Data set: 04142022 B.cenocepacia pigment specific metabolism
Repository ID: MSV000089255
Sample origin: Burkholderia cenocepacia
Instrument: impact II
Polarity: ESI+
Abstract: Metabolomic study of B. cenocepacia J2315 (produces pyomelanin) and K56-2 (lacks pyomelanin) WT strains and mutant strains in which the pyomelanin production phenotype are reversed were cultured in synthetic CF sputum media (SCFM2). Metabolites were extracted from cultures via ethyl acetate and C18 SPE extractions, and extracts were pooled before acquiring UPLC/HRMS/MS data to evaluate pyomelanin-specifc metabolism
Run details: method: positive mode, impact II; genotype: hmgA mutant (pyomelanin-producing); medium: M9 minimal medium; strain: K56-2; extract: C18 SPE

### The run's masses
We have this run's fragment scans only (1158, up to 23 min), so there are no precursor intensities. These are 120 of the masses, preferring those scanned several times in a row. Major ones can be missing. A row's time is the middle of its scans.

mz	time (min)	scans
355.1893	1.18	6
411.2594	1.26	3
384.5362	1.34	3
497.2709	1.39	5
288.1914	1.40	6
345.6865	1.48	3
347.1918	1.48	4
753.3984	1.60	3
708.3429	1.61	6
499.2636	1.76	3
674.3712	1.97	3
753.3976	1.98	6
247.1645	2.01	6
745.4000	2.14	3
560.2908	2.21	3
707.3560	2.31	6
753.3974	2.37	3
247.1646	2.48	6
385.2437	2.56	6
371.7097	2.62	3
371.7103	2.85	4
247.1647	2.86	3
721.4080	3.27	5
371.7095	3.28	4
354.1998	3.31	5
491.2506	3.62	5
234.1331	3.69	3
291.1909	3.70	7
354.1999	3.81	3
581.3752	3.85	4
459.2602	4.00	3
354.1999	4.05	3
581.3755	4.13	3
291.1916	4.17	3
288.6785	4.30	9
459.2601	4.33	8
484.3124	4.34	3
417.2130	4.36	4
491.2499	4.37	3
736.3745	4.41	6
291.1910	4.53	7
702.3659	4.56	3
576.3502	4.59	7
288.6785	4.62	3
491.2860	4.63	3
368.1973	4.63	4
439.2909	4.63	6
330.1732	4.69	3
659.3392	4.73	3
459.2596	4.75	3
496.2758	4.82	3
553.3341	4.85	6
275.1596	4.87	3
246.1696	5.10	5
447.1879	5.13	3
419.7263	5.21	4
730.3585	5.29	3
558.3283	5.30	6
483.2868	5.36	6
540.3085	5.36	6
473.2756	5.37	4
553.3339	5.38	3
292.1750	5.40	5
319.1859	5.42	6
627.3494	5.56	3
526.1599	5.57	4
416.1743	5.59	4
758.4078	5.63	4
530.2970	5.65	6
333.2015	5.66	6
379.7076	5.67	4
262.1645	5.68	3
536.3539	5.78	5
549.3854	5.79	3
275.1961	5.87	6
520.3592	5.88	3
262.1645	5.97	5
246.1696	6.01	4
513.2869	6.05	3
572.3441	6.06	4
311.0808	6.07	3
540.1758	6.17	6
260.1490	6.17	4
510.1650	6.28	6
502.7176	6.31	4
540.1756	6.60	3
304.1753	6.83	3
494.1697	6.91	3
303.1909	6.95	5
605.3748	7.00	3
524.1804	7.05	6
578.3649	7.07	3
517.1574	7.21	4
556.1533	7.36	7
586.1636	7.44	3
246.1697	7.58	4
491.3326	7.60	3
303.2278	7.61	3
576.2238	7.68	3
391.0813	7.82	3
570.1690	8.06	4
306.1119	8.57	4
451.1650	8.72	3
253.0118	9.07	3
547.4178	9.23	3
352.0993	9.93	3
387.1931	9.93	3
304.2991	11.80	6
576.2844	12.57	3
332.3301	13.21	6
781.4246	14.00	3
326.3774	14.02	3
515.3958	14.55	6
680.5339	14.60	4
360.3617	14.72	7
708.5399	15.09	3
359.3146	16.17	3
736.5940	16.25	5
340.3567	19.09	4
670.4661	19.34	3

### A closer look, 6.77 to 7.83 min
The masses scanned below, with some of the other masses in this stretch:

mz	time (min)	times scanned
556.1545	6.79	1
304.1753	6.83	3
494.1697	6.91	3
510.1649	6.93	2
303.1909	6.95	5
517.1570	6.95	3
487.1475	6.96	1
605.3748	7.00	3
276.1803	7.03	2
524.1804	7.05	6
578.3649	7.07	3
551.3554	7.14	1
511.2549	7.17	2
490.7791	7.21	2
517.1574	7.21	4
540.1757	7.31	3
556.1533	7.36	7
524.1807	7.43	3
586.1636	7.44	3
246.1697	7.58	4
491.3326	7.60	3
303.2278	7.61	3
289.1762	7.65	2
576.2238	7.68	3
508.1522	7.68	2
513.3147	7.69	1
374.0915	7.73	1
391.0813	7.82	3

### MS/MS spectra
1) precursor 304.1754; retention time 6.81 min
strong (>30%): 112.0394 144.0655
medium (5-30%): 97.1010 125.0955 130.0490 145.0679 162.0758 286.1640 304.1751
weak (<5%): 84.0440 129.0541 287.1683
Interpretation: Ion formula C14H26NO6+; adduct and structure open.
Fragment ions: m/z 304.1751 C14H26NO6+ (precursor); m/z 286.1640 C14H24NO5+; m/z 162.0758 C6H12NO4+; m/z 144.0655 C6H10NO3+; m/z 130.0490 C5H8NO3+; m/z 125.0955 C8H13O+; m/z 112.0394 C5H6NO2+; m/z 97.1010 C7H13+

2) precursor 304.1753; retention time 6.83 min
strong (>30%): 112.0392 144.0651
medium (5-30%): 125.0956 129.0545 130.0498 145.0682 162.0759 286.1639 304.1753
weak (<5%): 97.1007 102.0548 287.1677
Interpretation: Ion formula C14H26NO6+; adduct and structure open.
Fragment ions: m/z 304.1753 C14H26NO6+ (precursor); m/z 286.1639 C14H24NO5+; m/z 162.0759 C6H12NO4+; m/z 144.0651 C6H10NO3+; m/z 130.0498 C5H8NO3+; m/z 129.0545 C6H9O3+; m/z 125.0956 C8H13O+; m/z 112.0392 C5H6NO2+; m/z 97.1007 C7H13+

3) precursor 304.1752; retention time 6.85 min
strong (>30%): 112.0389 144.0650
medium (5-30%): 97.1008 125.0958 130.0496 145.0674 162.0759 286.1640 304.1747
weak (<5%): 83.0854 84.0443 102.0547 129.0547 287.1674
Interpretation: Ion formula C14H26NO6+; adduct and structure open.
Fragment ions: m/z 304.1747 C14H26NO6+ (precursor); m/z 286.1640 C14H24NO5+; m/z 162.0759 C6H12NO4+; m/z 144.0650 C6H10NO3+; m/z 130.0496 C5H8NO3+; m/z 129.0547 C6H9O3+; m/z 125.0958 C8H13O+; m/z 112.0389 C5H6NO2+; m/z 97.1008 C7H13+

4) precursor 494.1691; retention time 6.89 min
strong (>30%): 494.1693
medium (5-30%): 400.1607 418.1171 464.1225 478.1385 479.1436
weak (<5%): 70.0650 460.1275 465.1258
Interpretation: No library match. Ranked ion formulas (unconfirmed): C20H32NO11S+, score 0.47. Fragments with one fitting formula: 70.0650 C4H8N+.

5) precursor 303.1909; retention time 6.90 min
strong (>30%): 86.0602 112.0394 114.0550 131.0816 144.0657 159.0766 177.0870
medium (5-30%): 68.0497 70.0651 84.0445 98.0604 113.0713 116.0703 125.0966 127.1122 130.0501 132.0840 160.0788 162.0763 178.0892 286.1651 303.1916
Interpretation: Ion C14H27N2O5+, likely [M+H]+ of C14H26N2O5; structure open. Likely class: Carboxylic acids and derivatives.
Fragment ions: m/z 303.1916 C14H27N2O5+ (precursor); m/z 286.1651 C14H24NO5+; m/z 177.0870 C6H13N2O4+; m/z 162.0763 C6H12NO4+; m/z 159.0766 C6H11N2O3+; m/z 144.0657 C6H10NO3+; m/z 131.0816 C5H11N2O2+; m/z 130.0501 C5H8NO3+; m/z 127.1122 C8H15O+; m/z 125.0966 C8H13O+; m/z 116.0703 C5H10NO2+; m/z 114.0550 C5H8NO2+; m/z 113.0713 C5H9N2O+; m/z 112.0394 C5H6NO2+; m/z 98.0604 C5H8NO+; m/z 86.0602 C4H8NO+; m/z 84.0445 C4H6NO+; m/z 70.0651 C4H8N+; m/z 68.0497 C4H6N+

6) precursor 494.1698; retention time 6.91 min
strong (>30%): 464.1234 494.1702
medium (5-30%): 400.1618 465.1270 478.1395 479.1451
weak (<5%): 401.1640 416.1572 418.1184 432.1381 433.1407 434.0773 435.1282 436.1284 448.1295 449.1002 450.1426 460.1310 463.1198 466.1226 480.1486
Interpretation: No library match. Ranked ion formulas (unconfirmed): C20H32NO11S+, score 0.08.

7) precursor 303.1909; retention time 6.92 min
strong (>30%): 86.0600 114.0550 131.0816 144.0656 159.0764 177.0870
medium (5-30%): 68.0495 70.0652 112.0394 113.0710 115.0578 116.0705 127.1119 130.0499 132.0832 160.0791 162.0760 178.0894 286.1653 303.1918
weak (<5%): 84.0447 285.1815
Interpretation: Ion formula C14H27N2O5+; adduct and structure open. Likely class: Carboxylic acids and derivatives.
Fragment ions: m/z 303.1918 C14H27N2O5+ (precursor); m/z 286.1653 C14H24NO5+; m/z 285.1815 C14H25N2O4+; m/z 177.0870 C6H13N2O4+; m/z 162.0760 C6H12NO4+; m/z 159.0764 C6H11N2O3+; m/z 144.0656 C6H10NO3+; m/z 131.0816 C5H11N2O2+; m/z 130.0499 C5H8NO3+; m/z 127.1119 C8H15O+; m/z 116.0705 C5H10NO2+; m/z 114.0550 C5H8NO2+; m/z 113.0710 C5H9N2O+; m/z 112.0394 C5H6NO2+; m/z 86.0600 C4H8NO+; m/z 84.0447 C4H6NO+; m/z 70.0652 C4H8N+; m/z 68.0495 C4H6N+

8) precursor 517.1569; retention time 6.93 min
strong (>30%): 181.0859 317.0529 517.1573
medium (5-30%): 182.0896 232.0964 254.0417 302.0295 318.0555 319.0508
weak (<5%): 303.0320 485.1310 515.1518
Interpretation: Ion C24H29N4O5S2+, likely [M+H]+ of C24H28N4O5S2; structure open.
Fragment ions: m/z 317.0529 C14H13N4OS2+; m/z 302.0295 C15H12NO2S2+; m/z 254.0417 C10H12N3OS2+; m/z 232.0964 C13H14NO3+; m/z 181.0859 C10H13O3+

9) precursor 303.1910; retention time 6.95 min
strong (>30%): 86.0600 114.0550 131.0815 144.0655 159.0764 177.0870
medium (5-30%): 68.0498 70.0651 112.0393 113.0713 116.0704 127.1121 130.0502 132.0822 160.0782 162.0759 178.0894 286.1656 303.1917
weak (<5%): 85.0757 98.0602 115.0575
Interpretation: Ion formula C14H27N2O5+; adduct and structure open. Likely class: Carboxylic acids and derivatives.
Fragment ions: m/z 303.1917 C14H27N2O5+ (precursor); m/z 286.1656 C14H24NO5+; m/z 177.0870 C6H13N2O4+; m/z 162.0759 C6H12NO4+; m/z 159.0764 C6H11N2O3+; m/z 144.0655 C6H10NO3+; m/z 131.0815 C5H11N2O2+; m/z 130.0502 C5H8NO3+; m/z 127.1121 C8H15O+; m/z 116.0704 C5H10NO2+; m/z 114.0550 C5H8NO2+; m/z 113.0713 C5H9N2O+; m/z 112.0393 C5H6NO2+; m/z 86.0600 C4H8NO+; m/z 85.0757 C4H9N2+; m/z 70.0651 C4H8N+; m/z 68.0498 C4H6N+

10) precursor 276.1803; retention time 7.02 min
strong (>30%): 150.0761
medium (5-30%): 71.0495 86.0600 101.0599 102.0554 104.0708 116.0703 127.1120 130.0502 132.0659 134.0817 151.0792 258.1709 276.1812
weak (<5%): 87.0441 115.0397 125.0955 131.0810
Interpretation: Tentative composition C13H26NO5+.
Fragment ions: m/z 276.1812 C13H26NO5+ (precursor); m/z 258.1709 C13H24NO4+; m/z 150.0761 C5H12NO4+; m/z 134.0817 C5H12NO3+; m/z 132.0659 C5H10NO3+; m/z 130.0502 C5H8NO3+; m/z 127.1120 C8H15O+; m/z 116.0703 C5H10NO2+; m/z 104.0708 C4H10NO2+; m/z 102.0554 C4H8NO2+; m/z 101.0599 C5H9O2+; m/z 87.0441 C4H7O2+; m/z 86.0600 C4H8NO+; m/z 71.0495 C4H7O+

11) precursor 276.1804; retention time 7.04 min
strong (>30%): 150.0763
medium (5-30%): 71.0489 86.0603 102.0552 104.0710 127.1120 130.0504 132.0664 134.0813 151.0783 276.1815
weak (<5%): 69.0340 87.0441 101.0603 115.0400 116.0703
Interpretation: Tentative composition C13H26NO5+.
Fragment ions: m/z 276.1815 C13H26NO5+ (precursor); m/z 150.0763 C5H12NO4+; m/z 134.0813 C5H12NO3+; m/z 132.0664 C5H10NO3+; m/z 130.0504 C5H8NO3+; m/z 127.1120 C8H15O+; m/z 104.0710 C4H10NO2+; m/z 102.0552 C4H8NO2+; m/z 101.0603 C5H9O2+; m/z 86.0603 C4H8NO+; m/z 71.0489 C4H7O+

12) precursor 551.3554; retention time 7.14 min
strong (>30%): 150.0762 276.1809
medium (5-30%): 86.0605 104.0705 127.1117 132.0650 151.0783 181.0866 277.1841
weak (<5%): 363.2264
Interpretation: The ion at 276.1809 would be the monomer if this is a proton-bound dimer. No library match. Formula: undetermined. Fragments with one fitting formula: 132.0650 C5H10NO3+, 104.0705 C4H10NO2+, 86.0605 C4H8NO+.

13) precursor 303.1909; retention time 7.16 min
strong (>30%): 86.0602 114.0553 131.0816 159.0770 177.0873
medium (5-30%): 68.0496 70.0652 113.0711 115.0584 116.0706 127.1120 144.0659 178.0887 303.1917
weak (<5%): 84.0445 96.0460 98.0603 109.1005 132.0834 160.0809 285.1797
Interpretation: Ion formula C14H27N2O5+; adduct and structure open. Likely class: Carboxylic acids and derivatives.
Fragment ions: m/z 303.1917 C14H27N2O5+ (precursor); m/z 177.0873 C6H13N2O4+; m/z 159.0770 C6H11N2O3+; m/z 144.0659 C6H10NO3+; m/z 131.0816 C5H11N2O2+; m/z 127.1120 C8H15O+; m/z 116.0706 C5H10NO2+; m/z 114.0553 C5H8NO2+; m/z 113.0711 C5H9N2O+; m/z 86.0602 C4H8NO+; m/z 70.0652 C4H8N+; m/z 68.0496 C4H6N+

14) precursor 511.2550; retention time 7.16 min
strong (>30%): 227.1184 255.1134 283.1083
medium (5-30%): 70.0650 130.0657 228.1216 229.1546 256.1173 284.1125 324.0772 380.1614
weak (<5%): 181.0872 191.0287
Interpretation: Ion C27H35N4O6+, likely [M+H]+ of C27H34N4O6; structure open.
Fragment ions: m/z 380.1614 C21H22N3O4+; m/z 283.1083 C16H15N2O3+; m/z 255.1134 C15H15N2O2+; m/z 229.1546 C11H21N2O3+; m/z 227.1184 C14H15N2O+; m/z 191.0287 C5H7N2O6+; m/z 130.0657 C9H8N+; m/z 70.0650 C4H8N+

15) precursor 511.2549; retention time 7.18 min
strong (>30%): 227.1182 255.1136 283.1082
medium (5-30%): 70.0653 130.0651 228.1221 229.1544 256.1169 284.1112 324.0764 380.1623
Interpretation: Ion C27H35N4O6+, likely [M+H]+ of C27H34N4O6; structure open.
Fragment ions: m/z 283.1082 C16H15N2O3+; m/z 255.1136 C15H15N2O2+; m/z 229.1544 C11H21N2O3+; m/z 227.1182 C14H15N2O+; m/z 130.0651 C9H8N+; m/z 70.0653 C4H8N+

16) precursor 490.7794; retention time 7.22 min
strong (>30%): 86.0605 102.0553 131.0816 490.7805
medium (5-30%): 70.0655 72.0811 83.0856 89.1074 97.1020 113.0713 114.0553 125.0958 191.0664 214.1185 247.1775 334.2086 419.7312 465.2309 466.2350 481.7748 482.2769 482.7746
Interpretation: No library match. Formula: undetermined. Fragments with one fitting formula: 114.0553 C5H8NO2+, 113.0713 C5H9N2O+, 102.0553 C4H8NO2+, 97.1020 C7H13+, 89.1074 C4H13N2+, 86.0605 C4H8NO+, 83.0856 C6H11+, 72.0811 C4H10N+, 70.0655 C4H8N+. Commonly read as 70.0655 (proline immonium), though other structures fit.

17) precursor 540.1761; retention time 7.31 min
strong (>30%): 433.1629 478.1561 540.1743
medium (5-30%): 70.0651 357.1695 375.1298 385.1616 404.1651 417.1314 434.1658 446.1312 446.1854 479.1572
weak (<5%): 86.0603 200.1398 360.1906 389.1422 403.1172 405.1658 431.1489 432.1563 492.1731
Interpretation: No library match. Formula: undetermined. Fragments with one fitting formula: 86.0603 C4H8NO+, 70.0651 C4H8N+.

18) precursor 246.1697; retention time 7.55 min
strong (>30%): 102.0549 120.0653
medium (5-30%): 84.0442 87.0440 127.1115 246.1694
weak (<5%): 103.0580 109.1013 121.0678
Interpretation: Ion formula C12H24NO4+; adduct and structure open.
Fragment ions: m/z 246.1694 C12H24NO4+ (precursor); m/z 127.1115 C8H15O+; m/z 120.0653 C4H10NO3+; m/z 102.0549 C4H8NO2+; m/z 87.0440 C4H7O2+; m/z 84.0442 C4H6NO+

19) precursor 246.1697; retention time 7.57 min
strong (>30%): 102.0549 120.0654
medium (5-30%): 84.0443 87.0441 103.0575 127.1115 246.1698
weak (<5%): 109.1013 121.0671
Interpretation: Ion formula C12H24NO4+; adduct and structure open.
Fragment ions: m/z 246.1698 C12H24NO4+ (precursor); m/z 127.1115 C8H15O+; m/z 120.0654 C4H10NO3+; m/z 102.0549 C4H8NO2+; m/z 87.0441 C4H7O2+; m/z 84.0443 C4H6NO+

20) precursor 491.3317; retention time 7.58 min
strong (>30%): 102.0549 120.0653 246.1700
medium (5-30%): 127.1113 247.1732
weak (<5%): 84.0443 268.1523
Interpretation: Ion formula C24H47N2O8+; adduct and structure open.
Fragment ions: m/z 246.1700 C12H24NO4+; m/z 127.1113 C8H15O+; m/z 120.0653 C4H10NO3+; m/z 102.0549 C4H8NO2+; m/z 84.0443 C4H6NO+

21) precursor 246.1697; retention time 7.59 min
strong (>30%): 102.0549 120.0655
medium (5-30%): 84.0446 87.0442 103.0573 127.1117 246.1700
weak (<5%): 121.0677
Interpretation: Ion formula C12H24NO4+; adduct and structure open.
Fragment ions: m/z 246.1700 C12H24NO4+ (precursor); m/z 127.1117 C8H15O+; m/z 120.0655 C4H10NO3+; m/z 102.0549 C4H8NO2+; m/z 87.0442 C4H7O2+; m/z 84.0446 C4H6NO+

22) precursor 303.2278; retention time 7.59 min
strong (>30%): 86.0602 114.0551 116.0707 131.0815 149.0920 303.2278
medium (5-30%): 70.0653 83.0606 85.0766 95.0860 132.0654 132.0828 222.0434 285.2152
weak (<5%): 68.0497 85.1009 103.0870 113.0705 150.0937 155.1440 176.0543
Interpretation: Ion C15H31N2O4+, likely [M+H]+ of C15H30N2O4; structure open.
Fragment ions: m/z 303.2278 C15H31N2O4+ (precursor); m/z 149.0920 C5H13N2O3+; m/z 132.0654 C5H10NO3+; m/z 131.0815 C5H11N2O2+; m/z 116.0707 C5H10NO2+; m/z 114.0551 C5H8NO2+; m/z 95.0860 C7H11+; m/z 86.0602 C4H8NO+; m/z 85.0766 C4H9N2+; m/z 83.0606 C4H7N2+; m/z 70.0653 C4H8N+

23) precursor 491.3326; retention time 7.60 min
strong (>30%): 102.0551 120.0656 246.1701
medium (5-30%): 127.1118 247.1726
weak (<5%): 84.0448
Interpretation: Ion formula C24H47N2O8+; adduct and structure open.
Fragment ions: m/z 246.1701 C12H24NO4+; m/z 127.1118 C8H15O+; m/z 120.0656 C4H10NO3+; m/z 102.0551 C4H8NO2+; m/z 84.0448 C4H6NO+

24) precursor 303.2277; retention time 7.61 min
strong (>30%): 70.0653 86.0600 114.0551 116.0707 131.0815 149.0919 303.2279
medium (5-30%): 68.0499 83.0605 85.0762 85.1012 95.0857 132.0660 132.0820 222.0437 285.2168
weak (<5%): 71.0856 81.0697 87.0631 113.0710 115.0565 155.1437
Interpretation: Ion C15H31N2O4+, likely [M+H]+ of C15H30N2O4; structure open.
Fragment ions: m/z 303.2279 C15H31N2O4+ (precursor); m/z 285.2168 C15H29N2O3+; m/z 155.1437 C10H19O+; m/z 149.0919 C5H13N2O3+; m/z 132.0660 C5H10NO3+; m/z 131.0815 C5H11N2O2+; m/z 116.0707 C5H10NO2+; m/z 114.0551 C5H8NO2+; m/z 95.0857 C7H11+; m/z 86.0600 C4H8NO+; m/z 85.1012 C6H13+; m/z 85.0762 C4H9N2+; m/z 83.0605 C4H7N2+; m/z 70.0653 C4H8N+; m/z 68.0499 C4H6N+

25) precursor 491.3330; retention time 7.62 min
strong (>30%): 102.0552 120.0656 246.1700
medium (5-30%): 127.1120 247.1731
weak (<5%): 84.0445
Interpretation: Ion formula C24H47N2O8+; adduct and structure open.
Fragment ions: m/z 246.1700 C12H24NO4+; m/z 127.1120 C8H15O+; m/z 120.0656 C4H10NO3+; m/z 102.0552 C4H8NO2+; m/z 84.0445 C4H6NO+

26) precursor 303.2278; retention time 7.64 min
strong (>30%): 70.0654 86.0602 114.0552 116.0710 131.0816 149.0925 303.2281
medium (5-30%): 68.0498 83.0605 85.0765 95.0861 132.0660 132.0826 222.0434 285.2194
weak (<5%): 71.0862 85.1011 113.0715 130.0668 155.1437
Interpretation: Ion C15H31N2O4+, likely [M+H]+ of C15H30N2O4; structure open.
Fragment ions: m/z 303.2281 C15H31N2O4+ (precursor); m/z 149.0925 C5H13N2O3+; m/z 132.0660 C5H10NO3+; m/z 131.0816 C5H11N2O2+; m/z 116.0710 C5H10NO2+; m/z 114.0552 C5H8NO2+; m/z 95.0861 C7H11+; m/z 86.0602 C4H8NO+; m/z 85.0765 C4H9N2+; m/z 83.0605 C4H7N2+; m/z 71.0862 C5H11+; m/z 70.0654 C4H8N+; m/z 68.0498 C4H6N+

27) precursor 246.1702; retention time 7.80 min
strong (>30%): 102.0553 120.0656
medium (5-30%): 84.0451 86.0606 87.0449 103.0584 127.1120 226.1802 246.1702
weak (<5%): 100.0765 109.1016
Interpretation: Ion formula C12H24NO4+; adduct and structure open.
Fragment ions: m/z 246.1702 C12H24NO4+ (precursor); m/z 127.1120 C8H15O+; m/z 120.0656 C4H10NO3+; m/z 102.0553 C4H8NO2+; m/z 100.0765 C5H10NO+; m/z 87.0449 C4H7O2+; m/z 86.0606 C4H8NO+; m/z 84.0451 C4H6NO+

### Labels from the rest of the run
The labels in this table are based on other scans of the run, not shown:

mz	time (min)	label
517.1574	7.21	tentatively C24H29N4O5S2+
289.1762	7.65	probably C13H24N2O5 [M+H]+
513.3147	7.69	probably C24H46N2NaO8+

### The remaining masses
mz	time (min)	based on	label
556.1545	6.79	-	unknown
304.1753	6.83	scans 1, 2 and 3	C14H26NO6+
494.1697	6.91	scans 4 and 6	unknown
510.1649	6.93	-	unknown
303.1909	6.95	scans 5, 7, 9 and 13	probably C14H26N2O5 [M+H]+
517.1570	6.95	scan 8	probably C24H28N4O5S2 [M+H]+
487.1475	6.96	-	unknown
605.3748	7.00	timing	probably [2M+H]+ of the molecule that gives 303.1909 (C14H26N2O5)
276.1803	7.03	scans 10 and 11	tentatively C13H26NO5+
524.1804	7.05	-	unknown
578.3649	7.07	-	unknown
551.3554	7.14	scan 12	unknown
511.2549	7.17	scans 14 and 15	probably C27H34N4O6 [M+H]+
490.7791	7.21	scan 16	unknown
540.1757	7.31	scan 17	unknown
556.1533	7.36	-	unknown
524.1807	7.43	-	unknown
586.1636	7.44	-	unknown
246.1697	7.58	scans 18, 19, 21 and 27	C12H24NO4+
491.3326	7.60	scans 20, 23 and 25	C24H47N2O8+
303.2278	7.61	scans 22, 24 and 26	probably C15H30N2O4 [M+H]+
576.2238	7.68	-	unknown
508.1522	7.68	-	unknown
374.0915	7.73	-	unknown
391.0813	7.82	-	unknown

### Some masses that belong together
- At 6.95 min, 2 masses probably come from one molecule, C14H26N2O5: 303.1909 [M+H]+ and 605.3748 [2M+H]+.